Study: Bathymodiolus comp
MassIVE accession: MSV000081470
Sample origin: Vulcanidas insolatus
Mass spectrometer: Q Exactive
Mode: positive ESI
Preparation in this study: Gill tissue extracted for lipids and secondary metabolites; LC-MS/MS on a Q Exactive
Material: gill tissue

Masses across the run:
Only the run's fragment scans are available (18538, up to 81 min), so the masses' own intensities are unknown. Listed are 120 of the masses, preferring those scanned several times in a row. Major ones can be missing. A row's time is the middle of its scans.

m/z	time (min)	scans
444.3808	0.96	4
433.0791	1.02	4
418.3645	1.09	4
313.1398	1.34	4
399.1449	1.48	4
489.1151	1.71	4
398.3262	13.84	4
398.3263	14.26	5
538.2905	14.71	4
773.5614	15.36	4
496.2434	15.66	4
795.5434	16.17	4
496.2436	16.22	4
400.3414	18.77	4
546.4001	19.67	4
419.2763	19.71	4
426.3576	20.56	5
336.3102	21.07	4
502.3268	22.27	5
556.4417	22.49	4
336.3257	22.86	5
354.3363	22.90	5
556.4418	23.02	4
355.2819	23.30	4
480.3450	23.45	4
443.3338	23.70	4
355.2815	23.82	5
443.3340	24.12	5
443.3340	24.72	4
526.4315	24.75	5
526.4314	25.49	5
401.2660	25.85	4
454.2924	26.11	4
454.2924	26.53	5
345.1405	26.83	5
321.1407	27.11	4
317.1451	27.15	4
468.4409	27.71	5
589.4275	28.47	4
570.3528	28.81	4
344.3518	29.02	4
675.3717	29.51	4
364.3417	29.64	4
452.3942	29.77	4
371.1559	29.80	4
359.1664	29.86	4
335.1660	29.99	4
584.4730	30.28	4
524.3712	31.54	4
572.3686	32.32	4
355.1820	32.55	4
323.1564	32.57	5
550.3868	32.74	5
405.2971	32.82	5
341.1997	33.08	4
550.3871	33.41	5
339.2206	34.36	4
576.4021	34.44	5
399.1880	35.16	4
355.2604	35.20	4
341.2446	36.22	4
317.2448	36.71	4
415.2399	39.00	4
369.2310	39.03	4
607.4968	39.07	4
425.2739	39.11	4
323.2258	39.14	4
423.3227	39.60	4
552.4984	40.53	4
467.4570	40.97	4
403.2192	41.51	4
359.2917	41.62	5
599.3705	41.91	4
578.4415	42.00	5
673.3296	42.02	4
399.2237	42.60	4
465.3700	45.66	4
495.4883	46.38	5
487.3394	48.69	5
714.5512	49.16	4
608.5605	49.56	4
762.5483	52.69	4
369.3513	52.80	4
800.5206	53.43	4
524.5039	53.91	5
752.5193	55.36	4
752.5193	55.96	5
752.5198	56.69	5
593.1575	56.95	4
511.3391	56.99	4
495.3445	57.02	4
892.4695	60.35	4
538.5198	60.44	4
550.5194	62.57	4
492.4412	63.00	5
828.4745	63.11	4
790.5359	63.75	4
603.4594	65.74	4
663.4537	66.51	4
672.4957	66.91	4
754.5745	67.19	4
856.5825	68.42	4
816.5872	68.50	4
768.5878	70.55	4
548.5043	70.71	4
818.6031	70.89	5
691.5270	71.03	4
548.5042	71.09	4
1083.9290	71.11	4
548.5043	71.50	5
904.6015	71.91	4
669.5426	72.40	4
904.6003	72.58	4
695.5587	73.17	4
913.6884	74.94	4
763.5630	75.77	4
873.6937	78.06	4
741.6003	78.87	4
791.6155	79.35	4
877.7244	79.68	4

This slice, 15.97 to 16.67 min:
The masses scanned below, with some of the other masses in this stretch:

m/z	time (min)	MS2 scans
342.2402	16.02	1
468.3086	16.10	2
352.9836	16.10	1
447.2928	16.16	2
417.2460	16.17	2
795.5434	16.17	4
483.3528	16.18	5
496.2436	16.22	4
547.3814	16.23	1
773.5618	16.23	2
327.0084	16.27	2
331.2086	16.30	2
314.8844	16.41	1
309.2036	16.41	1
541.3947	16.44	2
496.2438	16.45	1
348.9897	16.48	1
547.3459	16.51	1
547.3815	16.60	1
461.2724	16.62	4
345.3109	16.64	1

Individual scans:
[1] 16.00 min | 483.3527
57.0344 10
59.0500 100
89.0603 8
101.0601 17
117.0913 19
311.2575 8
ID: Tentatively PPG (8), CC(O)COC(C)COC(C)COC(C)COC(C)COC(C)COC(C)COC(C)CO (C24H50O9, [M+H]+).
Possible structures for C24H50O9 [M+H]+ (probability): PPG (8), CC(O)COC(C)COC(C)COC(C)COC(C)COC(C)COC(C)COC(C)CO: 0.58; not listed: 0.42
Peak assignments: 57.0344: C3H5O+; 59.0500: C3H7O+; 89.0603: C4H9O2+; 101.0601: C5H9O2+; 117.0913: C6H13O2+

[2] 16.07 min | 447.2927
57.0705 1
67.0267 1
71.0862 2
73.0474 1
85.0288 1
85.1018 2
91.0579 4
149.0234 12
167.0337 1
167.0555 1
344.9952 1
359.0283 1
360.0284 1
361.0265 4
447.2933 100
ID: Ion formula probably C21H44NaO8+. Another ion of the same compound would help confirm this.

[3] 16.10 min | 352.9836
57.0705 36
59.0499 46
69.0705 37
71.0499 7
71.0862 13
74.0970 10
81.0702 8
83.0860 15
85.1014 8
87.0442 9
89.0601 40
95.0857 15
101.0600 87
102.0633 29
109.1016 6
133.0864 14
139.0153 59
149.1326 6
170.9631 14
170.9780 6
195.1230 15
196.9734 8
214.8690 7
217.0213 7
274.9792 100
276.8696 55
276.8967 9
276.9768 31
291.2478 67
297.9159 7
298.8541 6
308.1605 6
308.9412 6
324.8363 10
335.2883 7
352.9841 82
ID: Low-mass fragments fit 149.1326 C11H17+, 133.0864 C6H13O3+, 109.1016 C8H13+, 101.0600 C5H9O2+, 95.0857 C7H11+, 89.0601 C4H9O2+, 87.0442 C4H7O2+, 85.1014 C6H13+, 83.0860 C6H11+, 81.0702 C6H9+, 74.0970 C4H12N+, 71.0862 C5H11+, 69.0705 C5H9+, 57.0705 C4H9+. Commonly read as 89.0601 (polyethylene glycol unit), though other structures fit.

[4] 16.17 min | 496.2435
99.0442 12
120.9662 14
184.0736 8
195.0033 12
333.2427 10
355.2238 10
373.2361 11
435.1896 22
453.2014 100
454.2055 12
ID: The ion is C23H40NNaO7P+. Likely class: Glycerophospholipids.
Peak assignments: 99.0442: C5H7O2+; 195.0033: C3H9NaO6P+; 333.2427: C21H33O3+; 453.2014: C21H35NaO7P+

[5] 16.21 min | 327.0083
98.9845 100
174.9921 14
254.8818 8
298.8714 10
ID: Ion formula probably C9H19Cl3O4P+. Likely class: Organic phosphoric acids and derivatives.
Possible structures for C9H18Cl3O4P [M+H]+ (probability): Tris(1-chloro-2-propyl)phosphate, CC(CCl)OP(=O)(OC(C)CCl)OC(C)CCl: 0.22; not listed: 0.78

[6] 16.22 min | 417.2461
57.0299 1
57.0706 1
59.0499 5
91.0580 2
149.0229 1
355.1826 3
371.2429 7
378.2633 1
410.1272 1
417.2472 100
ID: Losses from the precursor: CH2O2 to 371.2429. Low-mass fragments fit 57.0706 C4H9+.

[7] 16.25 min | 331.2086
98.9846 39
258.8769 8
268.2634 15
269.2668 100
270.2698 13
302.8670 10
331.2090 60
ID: The ion is C15H32NaO6+. Another ion of the same compound would help confirm this. Some main peaks are unassigned, so the spectrum may be mixed.

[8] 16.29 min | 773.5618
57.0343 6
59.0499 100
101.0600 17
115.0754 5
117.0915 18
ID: [M+H]+ of C39H80O14, probably CC(O)COC(C)COC(C)COC(C)COC(C)COC(C)COC(C)COC(C)COC(C)COC(C)COC(C)COC(C)COC(C)CO.
Possible structures for C39H80O14 [M+H]+ (probability): CC(O)COC(C)COC(C)COC(C)COC(C)COC(C)COC(C)COC(C)COC(C)COC(C)COC(C)COC(C)COC(C)CO: 0.77; not listed: 0.23
Peak assignments: 57.0343: C3H5O+; 59.0499: C3H7O+; 101.0600: C5H9O2+; 115.0754: C6H11O2+; 117.0915: C6H13O2+

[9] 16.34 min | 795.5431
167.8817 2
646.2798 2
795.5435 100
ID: Appears at about the same time as scan 8, and the two masses fit one molecule, C39H80O14, as [M+H]+ there and [M+Na]+ here. So this ion is probably C39H80NaO14+.

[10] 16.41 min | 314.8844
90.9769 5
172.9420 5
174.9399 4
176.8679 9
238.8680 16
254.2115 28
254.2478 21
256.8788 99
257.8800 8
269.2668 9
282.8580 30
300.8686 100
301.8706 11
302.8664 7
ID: Reads as inorganic or metal-containing ion.

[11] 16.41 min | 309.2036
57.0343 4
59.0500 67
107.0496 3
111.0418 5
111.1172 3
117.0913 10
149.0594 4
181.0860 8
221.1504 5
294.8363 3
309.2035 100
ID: Tentatively 2,2,4-Trimethyl-1,3-pentadienol diisobutyrate, CC(C)C(=O)OCC(C)(C)C(OC(=O)C(C)C)C(C)C (C16H30O4, [M+Na]+).
Possible structures for C16H30O4 [M+Na]+ (probability): 2,2,4-Trimethyl-1,3-pentadienol diisobutyrate, CC(C)C(=O)OCC(C)(C)C(OC(=O)C(C)C)C(C)C: 0.52; not listed: 0.48
Peak assignments: 57.0343: C3H5O+; 59.0500: C3H7O+; 107.0496: C7H7O+; 111.0418: C4H8NaO2+; 111.1172: C8H15+; 117.0913: C6H13O2+; 309.2035: C16H30NaO4+ (precursor)

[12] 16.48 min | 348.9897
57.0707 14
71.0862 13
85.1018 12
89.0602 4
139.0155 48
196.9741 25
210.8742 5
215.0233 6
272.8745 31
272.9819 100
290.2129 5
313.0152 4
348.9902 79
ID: The ion is C9H18Cl3NaO4P+.

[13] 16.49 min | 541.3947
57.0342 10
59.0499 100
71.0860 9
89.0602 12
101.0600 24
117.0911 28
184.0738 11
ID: Tentatively PPG (9), CC(O)COC(C)COC(C)COC(C)COC(C)COC(C)COC(C)COC(C)COC(C)CO (C27H56O10, [M+H]+).
Possible structures for C27H56O10 [M+H]+ (probability): PPG (9), CC(O)COC(C)COC(C)COC(C)COC(C)COC(C)COC(C)COC(C)COC(C)CO: 0.69; not listed: 0.31
Peak assignments: 57.0342: C3H5O+; 59.0499: C3H7O+; 71.0860: C5H11+; 89.0602: C4H9O2+; 101.0600: C5H9O2+; 117.0911: C6H13O2+

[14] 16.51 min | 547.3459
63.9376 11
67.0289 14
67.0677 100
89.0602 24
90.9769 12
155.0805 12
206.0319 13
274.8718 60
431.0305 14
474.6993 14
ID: Ion formula probably C26H52NaO10+. Another ion of the same compound would help confirm this.

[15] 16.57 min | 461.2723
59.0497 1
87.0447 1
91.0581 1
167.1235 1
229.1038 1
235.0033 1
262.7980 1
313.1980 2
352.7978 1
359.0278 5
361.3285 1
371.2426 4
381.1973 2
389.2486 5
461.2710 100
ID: Reads as siloxane background ion. A better scan would help confirm this.

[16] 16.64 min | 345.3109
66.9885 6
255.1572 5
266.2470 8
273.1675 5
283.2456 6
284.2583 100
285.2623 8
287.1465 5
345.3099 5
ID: Ion formula probably C19H41N2O3+. A better scan would help confirm this.

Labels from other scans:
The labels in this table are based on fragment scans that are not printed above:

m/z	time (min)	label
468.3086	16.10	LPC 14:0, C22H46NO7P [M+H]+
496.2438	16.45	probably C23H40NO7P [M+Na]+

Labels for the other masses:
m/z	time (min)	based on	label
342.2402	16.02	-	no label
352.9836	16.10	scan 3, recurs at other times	no label (perhaps background, or a peak's tail)
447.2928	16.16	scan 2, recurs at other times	tentatively C21H44NaO8+ (perhaps background, or a peak's tail)
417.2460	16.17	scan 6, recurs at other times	no label (perhaps background, or a peak's tail)
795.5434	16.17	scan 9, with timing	probably [M+Na]+ of the molecule that gives 773.5618 (C39H80O14), usually a lab contaminant
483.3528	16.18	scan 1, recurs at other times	tentatively PPG (8), C24H50O9 [M+H]+, usually a lab contaminant (perhaps background, or a peak's tail)
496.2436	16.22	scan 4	C23H40NNaO7P+
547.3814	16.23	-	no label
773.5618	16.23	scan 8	likely CC(O)COC(C)COC(C)COC(C)COC(C)COC(C)COC(C)COC(C)COC(C)COC(C)COC(C)COC(C)COC(C)CO, C39H80O14 [M+H]+, usually a lab contaminant
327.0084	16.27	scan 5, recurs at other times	tentatively C9H19Cl3O4P+ (perhaps background, or a peak's tail)
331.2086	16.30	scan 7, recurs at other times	probably C15H32NaO6+ (the spectrum may be mixed) (perhaps background, or a peak's tail)
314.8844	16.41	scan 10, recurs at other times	probably an inorganic or metal-containing ion (perhaps background, or a peak's tail)
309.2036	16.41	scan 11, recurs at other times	tentatively 2,2,4-Trimethyl-1,3-pentadienol diisobutyrate, C16H30O4 [M+Na]+, usually a lab contaminant (perhaps background, or a peak's tail)
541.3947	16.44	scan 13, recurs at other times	tentatively PPG (9), C27H56O10 [M+H]+, usually a lab contaminant (perhaps background, or a peak's tail)
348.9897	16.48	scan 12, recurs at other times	probably C9H18Cl3NaO4P+ (perhaps background, or a peak's tail)
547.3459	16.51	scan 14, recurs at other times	tentatively C26H52NaO10+ (perhaps background, or a peak's tail)
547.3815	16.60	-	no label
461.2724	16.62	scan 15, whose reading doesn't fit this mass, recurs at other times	no label (perhaps background, or a peak's tail)
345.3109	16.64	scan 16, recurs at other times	tentatively C19H41N2O3+ (perhaps background, or a peak's tail)

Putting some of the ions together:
- At 16.23 min, 2 masses probably come from one molecule, likely CC(O)COC(C)COC(C)COC(C)COC(C)COC(C)COC(C)COC(C)COC(C)COC(C)COC(C)COC(C)COC(C)CO (C39H80O14), usually a lab contaminant: 773.5618 [M+H]+ and 795.5434 [M+Na]+.